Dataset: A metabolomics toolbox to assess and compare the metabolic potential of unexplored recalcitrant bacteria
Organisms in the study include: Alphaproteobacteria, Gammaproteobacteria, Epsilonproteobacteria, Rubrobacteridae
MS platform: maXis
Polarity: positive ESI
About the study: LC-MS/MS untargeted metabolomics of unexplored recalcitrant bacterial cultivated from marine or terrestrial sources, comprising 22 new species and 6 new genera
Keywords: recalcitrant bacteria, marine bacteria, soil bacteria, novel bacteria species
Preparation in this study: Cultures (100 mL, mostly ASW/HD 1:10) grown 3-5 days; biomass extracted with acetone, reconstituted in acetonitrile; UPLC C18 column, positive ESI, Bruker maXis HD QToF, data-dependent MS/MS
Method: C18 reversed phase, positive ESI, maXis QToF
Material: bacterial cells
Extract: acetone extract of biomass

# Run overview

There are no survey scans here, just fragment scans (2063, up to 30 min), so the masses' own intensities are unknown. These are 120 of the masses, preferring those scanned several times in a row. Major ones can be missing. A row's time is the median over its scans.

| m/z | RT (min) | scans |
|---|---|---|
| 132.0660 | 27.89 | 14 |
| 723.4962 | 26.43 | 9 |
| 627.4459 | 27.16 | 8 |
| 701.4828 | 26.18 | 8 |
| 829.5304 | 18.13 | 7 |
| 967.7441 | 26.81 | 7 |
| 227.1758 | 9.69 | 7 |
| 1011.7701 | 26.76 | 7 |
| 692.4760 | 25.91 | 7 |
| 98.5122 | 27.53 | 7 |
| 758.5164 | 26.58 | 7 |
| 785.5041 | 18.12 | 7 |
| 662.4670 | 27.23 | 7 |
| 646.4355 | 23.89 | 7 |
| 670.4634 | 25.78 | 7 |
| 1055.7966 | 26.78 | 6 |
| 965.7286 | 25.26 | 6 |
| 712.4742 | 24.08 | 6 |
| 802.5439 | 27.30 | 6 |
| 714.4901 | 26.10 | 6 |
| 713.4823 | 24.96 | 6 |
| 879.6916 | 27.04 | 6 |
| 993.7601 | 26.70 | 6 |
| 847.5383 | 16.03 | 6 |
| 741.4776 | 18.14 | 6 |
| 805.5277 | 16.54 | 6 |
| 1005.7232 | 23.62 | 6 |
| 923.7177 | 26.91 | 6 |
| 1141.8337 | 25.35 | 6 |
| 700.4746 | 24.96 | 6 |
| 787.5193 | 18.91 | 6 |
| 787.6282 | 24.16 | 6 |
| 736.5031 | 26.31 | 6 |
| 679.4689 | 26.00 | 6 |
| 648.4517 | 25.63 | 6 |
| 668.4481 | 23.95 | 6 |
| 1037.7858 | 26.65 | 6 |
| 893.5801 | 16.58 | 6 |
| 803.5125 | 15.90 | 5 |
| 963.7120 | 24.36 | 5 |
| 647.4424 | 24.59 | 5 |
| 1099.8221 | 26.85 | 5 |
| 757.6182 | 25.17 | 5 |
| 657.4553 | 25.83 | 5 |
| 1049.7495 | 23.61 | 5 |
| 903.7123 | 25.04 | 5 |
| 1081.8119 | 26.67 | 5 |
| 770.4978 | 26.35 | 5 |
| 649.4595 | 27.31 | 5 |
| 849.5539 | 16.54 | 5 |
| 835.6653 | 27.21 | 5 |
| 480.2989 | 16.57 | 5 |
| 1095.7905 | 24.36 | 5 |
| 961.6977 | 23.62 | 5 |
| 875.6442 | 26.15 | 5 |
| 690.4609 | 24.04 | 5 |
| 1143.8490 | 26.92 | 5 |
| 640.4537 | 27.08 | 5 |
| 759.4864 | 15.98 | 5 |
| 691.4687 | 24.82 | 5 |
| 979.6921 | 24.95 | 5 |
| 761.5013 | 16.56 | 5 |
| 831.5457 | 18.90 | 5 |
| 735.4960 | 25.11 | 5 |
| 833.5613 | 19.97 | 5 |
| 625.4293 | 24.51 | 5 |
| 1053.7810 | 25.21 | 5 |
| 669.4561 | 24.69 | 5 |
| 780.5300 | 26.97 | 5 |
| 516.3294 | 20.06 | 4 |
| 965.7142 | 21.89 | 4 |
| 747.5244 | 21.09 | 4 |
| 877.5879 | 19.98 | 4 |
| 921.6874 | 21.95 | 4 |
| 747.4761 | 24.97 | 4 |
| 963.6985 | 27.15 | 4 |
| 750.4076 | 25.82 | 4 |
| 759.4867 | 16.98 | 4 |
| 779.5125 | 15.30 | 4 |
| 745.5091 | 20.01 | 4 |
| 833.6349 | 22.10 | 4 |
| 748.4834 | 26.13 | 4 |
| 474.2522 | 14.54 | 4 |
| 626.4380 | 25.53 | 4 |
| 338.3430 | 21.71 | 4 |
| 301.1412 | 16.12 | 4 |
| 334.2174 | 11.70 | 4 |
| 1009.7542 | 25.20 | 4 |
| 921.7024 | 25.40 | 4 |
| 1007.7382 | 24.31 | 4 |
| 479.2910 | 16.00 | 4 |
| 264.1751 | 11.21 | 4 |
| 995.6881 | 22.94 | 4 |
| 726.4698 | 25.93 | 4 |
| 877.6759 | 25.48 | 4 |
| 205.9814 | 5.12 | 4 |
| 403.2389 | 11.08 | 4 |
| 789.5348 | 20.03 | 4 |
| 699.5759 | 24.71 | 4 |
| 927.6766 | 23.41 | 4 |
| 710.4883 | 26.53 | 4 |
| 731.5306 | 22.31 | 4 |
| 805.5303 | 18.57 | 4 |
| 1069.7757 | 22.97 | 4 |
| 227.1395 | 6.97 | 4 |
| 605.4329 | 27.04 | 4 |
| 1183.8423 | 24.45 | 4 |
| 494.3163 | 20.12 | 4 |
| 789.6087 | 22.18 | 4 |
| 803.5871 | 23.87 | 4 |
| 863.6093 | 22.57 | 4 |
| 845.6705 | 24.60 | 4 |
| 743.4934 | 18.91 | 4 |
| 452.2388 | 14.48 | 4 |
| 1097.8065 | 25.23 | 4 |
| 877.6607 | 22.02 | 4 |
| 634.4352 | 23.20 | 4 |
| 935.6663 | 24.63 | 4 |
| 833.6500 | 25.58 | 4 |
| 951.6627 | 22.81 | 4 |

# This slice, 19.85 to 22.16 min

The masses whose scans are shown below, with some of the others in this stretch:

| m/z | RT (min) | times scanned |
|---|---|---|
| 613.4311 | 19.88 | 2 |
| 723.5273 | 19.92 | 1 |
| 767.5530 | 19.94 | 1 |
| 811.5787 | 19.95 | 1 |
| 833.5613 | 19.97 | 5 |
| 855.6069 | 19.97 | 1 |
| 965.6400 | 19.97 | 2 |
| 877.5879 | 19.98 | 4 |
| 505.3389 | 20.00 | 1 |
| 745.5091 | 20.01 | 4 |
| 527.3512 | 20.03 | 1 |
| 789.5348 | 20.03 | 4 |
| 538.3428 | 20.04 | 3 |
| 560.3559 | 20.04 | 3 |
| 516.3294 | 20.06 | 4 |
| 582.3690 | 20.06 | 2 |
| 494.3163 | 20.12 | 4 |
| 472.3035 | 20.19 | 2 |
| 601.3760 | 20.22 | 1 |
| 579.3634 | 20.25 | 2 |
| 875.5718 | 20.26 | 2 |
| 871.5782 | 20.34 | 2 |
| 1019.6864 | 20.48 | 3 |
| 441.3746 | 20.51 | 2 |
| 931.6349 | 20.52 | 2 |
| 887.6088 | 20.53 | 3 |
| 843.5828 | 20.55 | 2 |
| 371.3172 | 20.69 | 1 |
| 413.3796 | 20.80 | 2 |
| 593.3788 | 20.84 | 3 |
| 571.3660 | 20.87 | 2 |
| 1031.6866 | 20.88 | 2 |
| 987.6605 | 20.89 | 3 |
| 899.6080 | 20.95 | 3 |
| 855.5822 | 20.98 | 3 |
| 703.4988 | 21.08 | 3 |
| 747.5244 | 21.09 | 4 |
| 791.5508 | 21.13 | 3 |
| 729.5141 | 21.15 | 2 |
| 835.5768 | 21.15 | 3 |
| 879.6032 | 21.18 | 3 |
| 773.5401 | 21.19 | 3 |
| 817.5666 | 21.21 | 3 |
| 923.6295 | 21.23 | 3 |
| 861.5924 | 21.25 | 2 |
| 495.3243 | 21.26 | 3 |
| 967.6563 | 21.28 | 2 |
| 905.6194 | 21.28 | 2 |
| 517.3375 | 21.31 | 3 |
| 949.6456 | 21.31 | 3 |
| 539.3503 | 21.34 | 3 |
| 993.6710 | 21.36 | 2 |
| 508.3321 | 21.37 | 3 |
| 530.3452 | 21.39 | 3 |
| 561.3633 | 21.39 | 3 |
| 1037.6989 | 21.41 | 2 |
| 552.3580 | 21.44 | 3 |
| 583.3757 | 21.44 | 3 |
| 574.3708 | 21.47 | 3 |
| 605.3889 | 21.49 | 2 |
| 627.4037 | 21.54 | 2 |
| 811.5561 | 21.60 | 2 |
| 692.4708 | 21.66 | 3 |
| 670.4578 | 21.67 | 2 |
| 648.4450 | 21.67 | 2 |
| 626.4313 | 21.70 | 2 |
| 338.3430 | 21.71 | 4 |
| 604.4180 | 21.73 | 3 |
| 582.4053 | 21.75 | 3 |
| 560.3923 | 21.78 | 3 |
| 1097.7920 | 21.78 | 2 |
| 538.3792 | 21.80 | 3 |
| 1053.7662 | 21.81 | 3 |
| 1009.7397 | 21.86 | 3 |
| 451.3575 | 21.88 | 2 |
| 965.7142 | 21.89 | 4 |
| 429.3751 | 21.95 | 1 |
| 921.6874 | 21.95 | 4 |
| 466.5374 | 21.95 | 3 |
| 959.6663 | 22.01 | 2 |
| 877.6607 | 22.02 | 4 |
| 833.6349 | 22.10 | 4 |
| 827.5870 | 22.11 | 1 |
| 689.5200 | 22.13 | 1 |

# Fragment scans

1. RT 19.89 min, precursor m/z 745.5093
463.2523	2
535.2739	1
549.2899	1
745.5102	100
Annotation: Ion C38H74NaO12+, likely [M+Na]+ of C38H74O12; structure open. This ion alone may not settle the call.
Peak formulas, by exact mass:
  m/z 745.5102 C38H74NaO12+ precursor
  m/z 549.2899 C24H46NaO12+
  m/z 535.2739 C23H44NaO12+
  m/z 463.2523 C20H40NaO10+

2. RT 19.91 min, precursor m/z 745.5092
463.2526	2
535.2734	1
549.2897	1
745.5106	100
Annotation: Ion C38H74NaO12+, likely [M+Na]+ of C38H74O12; structure open. This ion alone may not settle the call.
Peak formulas, by exact mass:
  m/z 745.5106 C38H74NaO12+ precursor
  m/z 549.2897 C24H46NaO12+
  m/z 535.2734 C23H44NaO12+
  m/z 463.2526 C20H40NaO10+

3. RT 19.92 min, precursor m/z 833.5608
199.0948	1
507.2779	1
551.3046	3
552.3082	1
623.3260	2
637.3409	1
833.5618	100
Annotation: [M+Na]+ of C42H82O14; a weak lead is CCCCCCCCC=CCCCCCCCC(=O)OCCOCCOCCOCCOCCOCCOCCOCCOCCOCCOCCOCCO or something close to it. This ion alone may not settle the call.
Peak formulas, by exact mass:
  m/z 833.5618 C42H82NaO14+ precursor
  m/z 637.3409 C28H54NaO14+
  m/z 623.3260 C27H52NaO14+
  m/z 551.3046 C24H48NaO12+
  m/z 507.2779 C22H44NaO11+
  m/z 199.0948 C8H16NaO4+

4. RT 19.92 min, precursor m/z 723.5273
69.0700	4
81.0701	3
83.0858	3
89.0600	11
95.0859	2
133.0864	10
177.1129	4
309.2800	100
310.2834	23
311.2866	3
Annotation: Ion formula C38H75O12+; adduct and structure open. Likely class: Fatty Acyls.
Peak formulas, by exact mass:
  m/z 309.2800 C20H37O2+
  m/z 133.0864 C6H13O3+
  m/z 89.0600 C4H9O2+

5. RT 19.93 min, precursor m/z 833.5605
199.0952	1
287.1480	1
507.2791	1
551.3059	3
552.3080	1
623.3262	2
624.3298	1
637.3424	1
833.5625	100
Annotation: [M+Na]+ of C42H82O14; a weak lead is CCCCCCCCC=CCCCCCCCC(=O)OCCOCCOCCOCCOCCOCCOCCOCCOCCOCCOCCOCCO or something close to it. This ion alone may not settle the call.
Peak formulas, by exact mass:
  m/z 833.5625 C42H82NaO14+ precursor
  m/z 637.3424 C28H54NaO14+
  m/z 623.3262 C27H52NaO14+
  m/z 507.2791 C22H44NaO11+
  m/z 287.1480 C12H24NaO6+
  m/z 199.0952 C8H16NaO4+

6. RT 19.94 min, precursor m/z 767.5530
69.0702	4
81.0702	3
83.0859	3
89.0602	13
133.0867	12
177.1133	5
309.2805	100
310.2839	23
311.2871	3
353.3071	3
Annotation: Tentative composition C40H79O13+.
Peak formulas, by exact mass:
  m/z 309.2805 C20H37O2+
  m/z 177.1133 C8H17O4+
  m/z 133.0867 C6H13O3+
  m/z 89.0602 C4H9O2+
Candidates for C40H78O13 [M+H]+, with the chance of each:
  CCCCCCCCC=CCCCCCCCC(=O)OCCOCCOCCOCCOCCOCCOCCOCCOCCOCCOCCO (in silico) 0.14
  something else 0.86

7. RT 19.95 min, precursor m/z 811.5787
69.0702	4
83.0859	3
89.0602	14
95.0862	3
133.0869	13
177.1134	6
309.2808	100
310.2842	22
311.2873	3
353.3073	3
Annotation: Comes out with scan 3, and together they fit one molecule, C42H82O14, as [M+Na]+ there and [M+H]+ here. [M+H]+ of C42H82O14; a weak lead is CCCCCCCCC=CCCCCCCCC(=O)OCCOCCOCCOCCOCCOCCOCCOCCOCCOCCOCCOCCO or something close to it.
Peak formulas, by exact mass:
  m/z 309.2808 C20H37O2+
  m/z 177.1134 C8H17O4+
  m/z 133.0869 C6H13O3+
  m/z 89.0602 C4H9O2+
  m/z 69.0702 C5H9+

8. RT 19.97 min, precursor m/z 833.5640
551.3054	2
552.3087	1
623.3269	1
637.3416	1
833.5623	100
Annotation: [M+Na]+ of C42H82O14; a weak lead is CCCCCCCCC=CCCCCCCCC(=O)OCCOCCOCCOCCOCCOCCOCCOCCOCCOCCOCCOCCO or something close to it. This ion alone may not settle the call.
Peak formulas, by exact mass:
  m/z 833.5623 C42H82NaO14+ precursor
  m/z 637.3416 C28H54NaO14+
  m/z 623.3269 C27H52NaO14+
  m/z 551.3054 C24H48NaO12+

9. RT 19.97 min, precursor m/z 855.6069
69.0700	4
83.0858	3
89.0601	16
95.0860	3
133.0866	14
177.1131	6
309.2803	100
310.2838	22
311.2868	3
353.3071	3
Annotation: Tentative composition C44H87O15+.
Peak formulas, by exact mass:
  m/z 309.2803 C20H37O2+
  m/z 177.1131 C8H17O4+
  m/z 133.0866 C6H13O3+
  m/z 89.0601 C4H9O2+
Candidates for C44H86O15 [M+H]+, with the chance of each:
  CCCCCCCCC=CCCCCCCCC(=O)OCCOCCOCCOCCOCCOCCOCCOCCOCCOCCOCCOCCOCCO (in silico) 0.19
  something else 0.81

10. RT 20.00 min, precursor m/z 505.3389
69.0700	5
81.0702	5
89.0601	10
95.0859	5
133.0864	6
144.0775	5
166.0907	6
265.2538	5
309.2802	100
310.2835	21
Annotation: Low-mass fragments fit 133.0864 C6H13O3+, 95.0859 C7H11+, 89.0601 C4H9O2+, 69.0700 C5H9+.

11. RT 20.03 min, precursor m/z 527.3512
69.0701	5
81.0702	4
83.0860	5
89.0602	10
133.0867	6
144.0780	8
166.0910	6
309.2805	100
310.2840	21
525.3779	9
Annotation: Low-mass fragments fit 133.0867 C6H13O3+, 89.0602 C4H9O2+, 69.0701 C5H9+.

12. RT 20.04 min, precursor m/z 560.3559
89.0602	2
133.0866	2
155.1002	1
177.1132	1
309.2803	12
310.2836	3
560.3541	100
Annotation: Low-mass fragments fit 133.0866 C6H13O3+, 89.0602 C4H9O2+. Possible markers: 133.0866 (polyethylene glycol unit), 89.0602 (polyethylene glycol unit).

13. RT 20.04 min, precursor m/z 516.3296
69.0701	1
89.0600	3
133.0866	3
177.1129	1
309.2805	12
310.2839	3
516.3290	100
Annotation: Low-mass fragments fit 133.0866 C6H13O3+, 89.0600 C4H9O2+. Possible markers: 133.0866 (polyethylene glycol unit), 89.0600 (polyethylene glycol unit).

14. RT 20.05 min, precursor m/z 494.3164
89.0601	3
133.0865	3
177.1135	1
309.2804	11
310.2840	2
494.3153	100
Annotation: Low-mass fragments fit 133.0865 C6H13O3+, 89.0601 C4H9O2+. Possible markers: 133.0865 (polyethylene glycol unit), 89.0601 (polyethylene glycol unit).

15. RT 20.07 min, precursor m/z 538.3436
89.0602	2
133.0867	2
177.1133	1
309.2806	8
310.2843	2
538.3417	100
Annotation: Low-mass fragments fit 133.0867 C6H13O3+, 89.0602 C4H9O2+. Possible markers: 133.0867 (polyethylene glycol unit), 89.0602 (polyethylene glycol unit).

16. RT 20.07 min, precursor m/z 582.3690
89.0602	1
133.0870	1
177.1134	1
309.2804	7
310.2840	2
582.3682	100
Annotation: Low-mass fragments fit 133.0870 C6H13O3+, 89.0602 C4H9O2+. Possible markers: 133.0870 (polyethylene glycol unit), 89.0602 (polyethylene glycol unit).

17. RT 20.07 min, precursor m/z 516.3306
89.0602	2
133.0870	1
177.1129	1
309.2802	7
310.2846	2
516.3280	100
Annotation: Low-mass fragments fit 133.0870 C6H13O3+, 89.0602 C4H9O2+. Possible markers: 133.0870 (polyethylene glycol unit), 89.0602 (polyethylene glycol unit).

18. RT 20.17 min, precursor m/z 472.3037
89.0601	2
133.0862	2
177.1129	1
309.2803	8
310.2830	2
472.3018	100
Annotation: Low-mass fragments fit 89.0601 C4H9O2+. Possible markers: 89.0601 (polyethylene glycol unit). Tentative formulas, best first: C21H47NO8P+, score 0.17; C23H42N3O7+, score 0.12.

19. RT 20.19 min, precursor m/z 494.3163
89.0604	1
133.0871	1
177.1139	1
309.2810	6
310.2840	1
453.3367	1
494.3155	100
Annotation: Low-mass fragments fit 133.0871 C6H13O3+, 89.0604 C4H9O2+. Possible markers: 133.0871 (polyethylene glycol unit), 89.0604 (polyethylene glycol unit).

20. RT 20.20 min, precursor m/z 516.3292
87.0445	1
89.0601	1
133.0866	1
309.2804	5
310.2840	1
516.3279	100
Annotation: Low-mass fragments fit 133.0866 C6H13O3+, 89.0601 C4H9O2+, 87.0445 C4H7O2+. Possible markers: 133.0866 (polyethylene glycol unit), 89.0601 (polyethylene glycol unit).

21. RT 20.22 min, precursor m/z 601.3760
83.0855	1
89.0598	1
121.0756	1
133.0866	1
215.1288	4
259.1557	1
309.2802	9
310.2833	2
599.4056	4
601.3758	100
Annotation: Low-mass fragments fit 133.0866 C6H13O3+, 89.0598 C4H9O2+, 83.0855 C6H11+.

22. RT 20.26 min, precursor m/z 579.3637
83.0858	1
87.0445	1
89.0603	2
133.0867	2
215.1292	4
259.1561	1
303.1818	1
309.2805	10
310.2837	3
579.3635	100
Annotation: Low-mass fragments fit 133.0867 C6H13O3+, 89.0603 C4H9O2+, 87.0445 C4H7O2+, 83.0858 C6H11+. Possible markers: 133.0867 (polyethylene glycol unit), 89.0603 (polyethylene glycol unit).

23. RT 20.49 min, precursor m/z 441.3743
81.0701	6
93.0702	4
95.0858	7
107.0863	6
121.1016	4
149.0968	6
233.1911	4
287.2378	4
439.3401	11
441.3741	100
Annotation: Ion C30H49O2+, likely [M+H]+ of C30H48O2; structure open. Likely class: Prenol lipids.
Peak formulas, by exact mass:
  m/z 441.3741 C30H49O2+ precursor
  m/z 287.2378 C20H31O+
  m/z 233.1911 C16H25O+
  m/z 149.0968 C10H13O+
  m/z 121.1016 C9H13+
  m/z 107.0863 C8H11+
  m/z 95.0858 C7H11+
  m/z 93.0702 C7H9+
  m/z 81.0701 C6H9+
Candidates for C30H48O2 [M+H]+, with the chance of each:
  allobetulone, CC1(C)CCC23CCC4(C)C(CCC5C6(C)CCC(=O)C(C)(C)C6CCC54C)C2C1OC3 0.08
  Canophyllal, CC1C(=O)CCC2C1(C)CCC1C2(C)CCC2(C)C3CC(C)(C)CCC3(C=O)CCC12C 0.06
  something else 0.86

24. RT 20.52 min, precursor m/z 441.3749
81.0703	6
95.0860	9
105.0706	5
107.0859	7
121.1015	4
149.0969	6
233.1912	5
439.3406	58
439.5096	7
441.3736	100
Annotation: Tentative composition C30H49O2+.

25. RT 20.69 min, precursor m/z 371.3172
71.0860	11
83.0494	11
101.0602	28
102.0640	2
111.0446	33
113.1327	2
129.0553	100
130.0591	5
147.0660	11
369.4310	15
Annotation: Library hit: Di(2-ethylhexyl) adipate; C22H42O4; [M+H]+; CCCCC(CC)COC(=O)CCCCC(=O)OCC(CC)CCCC. Regioisomers cannot be ruled out by MS2.
Peak formulas, by exact mass:
  m/z 147.0660 C6H11O4+
  m/z 129.0553 C6H9O3+
  m/z 111.0446 C6H7O2+
  m/z 101.0602 C5H9O2+
  m/z 83.0494 C5H7O+
  m/z 71.0860 C5H11+

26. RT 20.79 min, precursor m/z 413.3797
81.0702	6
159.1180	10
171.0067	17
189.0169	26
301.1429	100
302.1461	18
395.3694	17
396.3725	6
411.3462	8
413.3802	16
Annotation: Losses from the precursor: H2O to 395.3694. Low-mass fragments fit 159.1180 C12H15+, 81.0702 C6H9+.

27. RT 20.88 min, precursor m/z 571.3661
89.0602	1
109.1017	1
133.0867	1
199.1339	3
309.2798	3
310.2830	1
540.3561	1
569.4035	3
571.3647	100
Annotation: Low-mass fragments fit 133.0867 C6H13O3+, 109.1017 C8H13+, 89.0602 C4H9O2+. Possible markers: 133.0867 (polyethylene glycol unit), 89.0602 (polyethylene glycol unit).

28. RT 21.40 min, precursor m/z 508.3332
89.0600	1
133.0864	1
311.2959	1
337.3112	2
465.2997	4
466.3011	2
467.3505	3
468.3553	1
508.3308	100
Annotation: Low-mass fragments fit 133.0864 C6H13O3+, 89.0600 C4H9O2+. Possible markers: 133.0864 (polyethylene glycol unit).

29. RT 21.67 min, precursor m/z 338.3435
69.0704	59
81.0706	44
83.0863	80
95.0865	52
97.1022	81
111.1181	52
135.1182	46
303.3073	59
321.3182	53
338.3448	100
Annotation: A weak lead: FA 22:1 amide, C22H43NO, [M+H]+.
Peak formulas, by exact mass:
  m/z 338.3448 C22H44NO+ precursor
  m/z 135.1182 C10H15+
  m/z 111.1181 C8H15+
  m/z 97.1022 C7H13+
  m/z 95.0865 C7H11+
  m/z 83.0863 C6H11+
  m/z 81.0706 C6H9+
  m/z 69.0704 C5H9+

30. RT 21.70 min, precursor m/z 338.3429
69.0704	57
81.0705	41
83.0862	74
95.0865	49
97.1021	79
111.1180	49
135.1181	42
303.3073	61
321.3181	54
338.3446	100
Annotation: A weak lead: FA 22:1 amide, C22H43NO, [M+H]+.
Peak formulas, by exact mass:
  m/z 338.3446 C22H44NO+ precursor
  m/z 135.1181 C10H15+
  m/z 111.1180 C8H15+
  m/z 97.1021 C7H13+
  m/z 95.0865 C7H11+
  m/z 83.0862 C6H11+
  m/z 81.0705 C6H9+
  m/z 69.0704 C5H9+

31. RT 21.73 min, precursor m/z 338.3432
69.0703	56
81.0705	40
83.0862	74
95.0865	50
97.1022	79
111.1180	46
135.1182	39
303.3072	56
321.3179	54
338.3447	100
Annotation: A weak lead: FA 22:1 amide, C22H43NO, [M+H]+.
Peak formulas, by exact mass:
  m/z 338.3447 C22H44NO+ precursor
  m/z 135.1182 C10H15+
  m/z 111.1180 C8H15+
  m/z 97.1022 C7H13+
  m/z 95.0865 C7H11+
  m/z 83.0862 C6H11+
  m/z 81.0705 C6H9+
  m/z 69.0703 C5H9+

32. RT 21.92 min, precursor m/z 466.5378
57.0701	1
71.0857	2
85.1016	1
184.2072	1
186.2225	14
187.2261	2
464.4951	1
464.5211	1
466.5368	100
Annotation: Ion formula C32H68N+; adduct and structure open. Likely class: Organonitrogen compounds.
Peak formulas, by exact mass:
  m/z 466.5368 C32H68N+ precursor
  m/z 186.2225 C12H28N+
  m/z 184.2072 C12H26N+
  m/z 85.1016 C6H13+
  m/z 71.0857 C5H11+
  m/z 57.0701 C4H9+

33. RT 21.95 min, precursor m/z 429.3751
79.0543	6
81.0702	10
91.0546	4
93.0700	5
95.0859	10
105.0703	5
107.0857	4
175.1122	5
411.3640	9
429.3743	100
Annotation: Ion C29H49O2+, likely [M+H]+ of C29H48O2; structure open. Likely class: Steroids and steroid derivatives.
Peak formulas, by exact mass:
  m/z 429.3743 C29H49O2+ precursor
  m/z 411.3640 C29H47O+ loss of H2O
  m/z 175.1122 C12H15O+
  m/z 107.0857 C8H11+
  m/z 105.0703 C8H9+
  m/z 95.0859 C7H11+
  m/z 93.0700 C7H9+
  m/z 91.0546 C7H7+
  m/z 81.0702 C6H9+
  m/z 79.0543 C6H7+
Candidates for C29H48O2 [M+H]+, with the chance of each:
  CCC(CCC(C)C1CCC2C3C(=O)C=C4CC(O)CCC4(C)C3CCC12C)C(C)C 0.46
  Stigmastane-3,6-dione, CCC(CCC(C)C1CCC2C3CC(=O)C4CC(=O)CCC4(C)C3CCC12C)C(C)C 0.08
  CCC(CCC(C)C1CCC2C3C(C=O)=C4CC(O)CCC4(C)C3CCC12C)C(C)C 0.04
  CCC(CCC(C)C1CCC2C3C(=O)C(=O)C4CCCCC4(C)C3CCC12C)C(C)C 0.03
  something else 0.39

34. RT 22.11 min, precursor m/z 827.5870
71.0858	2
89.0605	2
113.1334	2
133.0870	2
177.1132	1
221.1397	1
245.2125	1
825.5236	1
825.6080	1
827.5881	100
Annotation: Low-mass fragments fit 133.0870 C6H13O3+, 113.1334 C8H17+, 89.0605 C4H9O2+, 71.0858 C5H11+. Possible markers: 133.0870 (polyethylene glycol unit), 89.0605 (polyethylene glycol unit).

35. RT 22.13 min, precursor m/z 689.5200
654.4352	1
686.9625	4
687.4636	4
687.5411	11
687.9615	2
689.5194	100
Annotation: Likely inorganic or metal-containing ion.

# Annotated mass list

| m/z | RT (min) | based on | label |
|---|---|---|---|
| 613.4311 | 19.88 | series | probably an ethoxylated polymer, one of a series with steps of C2H4O |
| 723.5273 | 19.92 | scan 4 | C38H75O12+ |
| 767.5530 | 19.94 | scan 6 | tentatively C40H79O13+ |
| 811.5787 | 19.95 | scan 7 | tentatively CCCCCCCCC=CCCCCCCCC(=O)OCCOCCOCCOCCOCCOCCOCCOCCOCCOCCOCCOCCO or an isomer, C42H82O14 [M+H]+, usually a lab contaminant |
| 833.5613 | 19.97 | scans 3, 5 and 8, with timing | probably [M+Na]+ of the molecule that gives 811.5787 (C42H82O14), usually a lab contaminant |
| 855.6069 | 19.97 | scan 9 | tentatively C44H87O15+ |
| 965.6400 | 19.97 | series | probably an ethoxylated polymer, one of a series with steps of C2H4O |
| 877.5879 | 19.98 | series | probably an ethoxylated polymer, one of a series with steps of C2H4O |
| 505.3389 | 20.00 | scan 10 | unknown |
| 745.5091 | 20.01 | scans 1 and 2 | probably C38H74O12 [M+Na]+, in a PEG-type series, so probably a contaminant |
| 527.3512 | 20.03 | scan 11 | unknown |
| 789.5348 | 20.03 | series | probably an ethoxylated polymer, one of a series with steps of C2H4O |
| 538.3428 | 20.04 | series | probably an ethoxylated polymer, one of a series with steps of C2H4O |
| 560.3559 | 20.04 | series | probably an ethoxylated polymer, one of a series with steps of C2H4O |
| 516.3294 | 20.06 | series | probably an ethoxylated polymer, one of a series with steps of C2H4O |
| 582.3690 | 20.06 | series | probably an ethoxylated polymer, one of a series with steps of C2H4O |
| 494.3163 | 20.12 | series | probably an ethoxylated polymer, one of a series with steps of C2H4O |
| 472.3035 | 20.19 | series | probably an ethoxylated polymer, one of a series with steps of C2H4O |
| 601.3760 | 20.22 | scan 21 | unknown |
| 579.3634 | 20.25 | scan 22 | unknown |
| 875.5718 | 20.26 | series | probably an ethoxylated polymer, one of a series with steps of C2H4O |
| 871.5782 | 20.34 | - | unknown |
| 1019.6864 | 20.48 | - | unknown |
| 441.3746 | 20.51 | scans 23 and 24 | probably C30H48O2 [M+H]+ |
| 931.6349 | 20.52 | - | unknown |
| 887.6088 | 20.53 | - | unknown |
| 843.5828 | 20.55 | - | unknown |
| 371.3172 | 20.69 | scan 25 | putatively Di(2-ethylhexyl) adipate, C22H42O4 [M+H]+, usually a lab contaminant |
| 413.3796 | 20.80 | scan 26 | unknown |
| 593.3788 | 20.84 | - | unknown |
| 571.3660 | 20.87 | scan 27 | unknown |
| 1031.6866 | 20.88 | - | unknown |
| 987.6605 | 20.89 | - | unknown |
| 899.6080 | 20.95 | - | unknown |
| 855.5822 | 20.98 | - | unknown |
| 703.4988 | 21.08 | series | probably an ethoxylated polymer, one of a series with steps of C2H4O |
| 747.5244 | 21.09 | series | probably an ethoxylated polymer, one of a series with steps of C2H4O |
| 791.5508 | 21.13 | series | probably an ethoxylated polymer, one of a series with steps of C2H4O |
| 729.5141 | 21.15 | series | probably an ethoxylated polymer, one of a series with steps of C2H4O |
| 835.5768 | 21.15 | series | probably an ethoxylated polymer, one of a series with steps of C2H4O |
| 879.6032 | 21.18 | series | probably an ethoxylated polymer, one of a series with steps of C2H4O |
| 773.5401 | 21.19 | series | probably an ethoxylated polymer, one of a series with steps of C2H4O |
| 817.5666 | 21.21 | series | probably an ethoxylated polymer, one of a series with steps of C2H4O |
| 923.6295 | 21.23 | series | probably an ethoxylated polymer, one of a series with steps of C2H4O |
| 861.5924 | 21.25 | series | probably an ethoxylated polymer, one of a series with steps of C2H4O |
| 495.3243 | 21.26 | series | probably an ethoxylated polymer, one of a series with steps of C2H4O |
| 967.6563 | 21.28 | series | probably an ethoxylated polymer, one of a series with steps of C2H4O |
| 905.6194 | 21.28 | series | probably an ethoxylated polymer, one of a series with steps of C2H4O |
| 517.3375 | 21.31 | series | probably an ethoxylated polymer, one of a series with steps of C2H4O |
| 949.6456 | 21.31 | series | probably an ethoxylated polymer, one of a series with steps of C2H4O |
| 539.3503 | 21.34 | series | probably an ethoxylated polymer, one of a series with steps of C2H4O |
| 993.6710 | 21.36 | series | probably an ethoxylated polymer, one of a series with steps of C2H4O |
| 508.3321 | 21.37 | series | probably an ethoxylated polymer, one of a series with steps of C2H4O |
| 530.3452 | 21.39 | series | probably an ethoxylated polymer, one of a series with steps of C2H4O |
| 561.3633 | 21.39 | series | probably an ethoxylated polymer, one of a series with steps of C2H4O |
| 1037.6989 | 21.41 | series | probably an ethoxylated polymer, one of a series with steps of C2H4O |
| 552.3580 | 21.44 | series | probably an ethoxylated polymer, one of a series with steps of C2H4O |
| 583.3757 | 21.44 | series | probably an ethoxylated polymer, one of a series with steps of C2H4O |
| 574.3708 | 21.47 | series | probably an ethoxylated polymer, one of a series with steps of C2H4O |
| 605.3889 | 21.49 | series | probably an ethoxylated polymer, one of a series with steps of C2H4O |
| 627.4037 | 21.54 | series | probably an ethoxylated polymer, one of a series with steps of C2H4O |
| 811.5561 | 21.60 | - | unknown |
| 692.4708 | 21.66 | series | probably an ethoxylated polymer, one of a series with steps of C2H4O |
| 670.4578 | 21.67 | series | probably an ethoxylated polymer, one of a series with steps of C2H4O |
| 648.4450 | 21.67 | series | probably an ethoxylated polymer, one of a series with steps of C2H4O |
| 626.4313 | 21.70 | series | probably an ethoxylated polymer, one of a series with steps of C2H4O |
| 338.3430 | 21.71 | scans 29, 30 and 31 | tentatively FA 22:1 amide, C22H43NO [M+H]+, usually a lab contaminant |
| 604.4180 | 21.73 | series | probably an ethoxylated polymer, one of a series with steps of C2H4O |
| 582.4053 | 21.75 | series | probably an ethoxylated polymer, one of a series with steps of C2H4O |
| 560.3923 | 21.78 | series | probably an ethoxylated polymer, one of a series with steps of C2H4O |
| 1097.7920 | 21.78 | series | probably an ethoxylated polymer, one of a series with steps of C2H4O |
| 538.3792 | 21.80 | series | probably an ethoxylated polymer, one of a series with steps of C2H4O |
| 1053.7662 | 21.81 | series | probably an ethoxylated polymer, one of a series with steps of C2H4O |
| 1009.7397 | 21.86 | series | probably an ethoxylated polymer, one of a series with steps of C2H4O |
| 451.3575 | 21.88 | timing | probably [M+Na]+ of the molecule that gives 429.3751 (C29H48O2) |
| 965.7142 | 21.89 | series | probably an ethoxylated polymer, one of a series with steps of C2H4O |
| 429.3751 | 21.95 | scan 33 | probably C29H48O2 [M+H]+ |
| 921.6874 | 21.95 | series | probably an ethoxylated polymer, one of a series with steps of C2H4O |
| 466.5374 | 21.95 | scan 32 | C32H68N+ |
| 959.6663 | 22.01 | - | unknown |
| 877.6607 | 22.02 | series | probably an ethoxylated polymer, one of a series with steps of C2H4O |
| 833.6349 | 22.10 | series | probably an ethoxylated polymer, one of a series with steps of C2H4O |
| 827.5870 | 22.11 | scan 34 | unknown |
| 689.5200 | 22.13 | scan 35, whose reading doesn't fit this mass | unknown |

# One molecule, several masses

- At 19.95 min, 2 masses probably come from one molecule, tentatively CCCCCCCCC=CCCCCCCCC(=O)OCCOCCOCCOCCOCCOCCOCCOCCOCCOCCOCCOCCO or an isomer (C42H82O14), usually a lab contaminant: 811.5787 [M+H]+ and 833.5613 [M+Na]+.
- At 21.95 min, 2 masses probably come from one molecule, C29H48O2: 429.3751 [M+H]+ and 451.3575 [M+Na]+.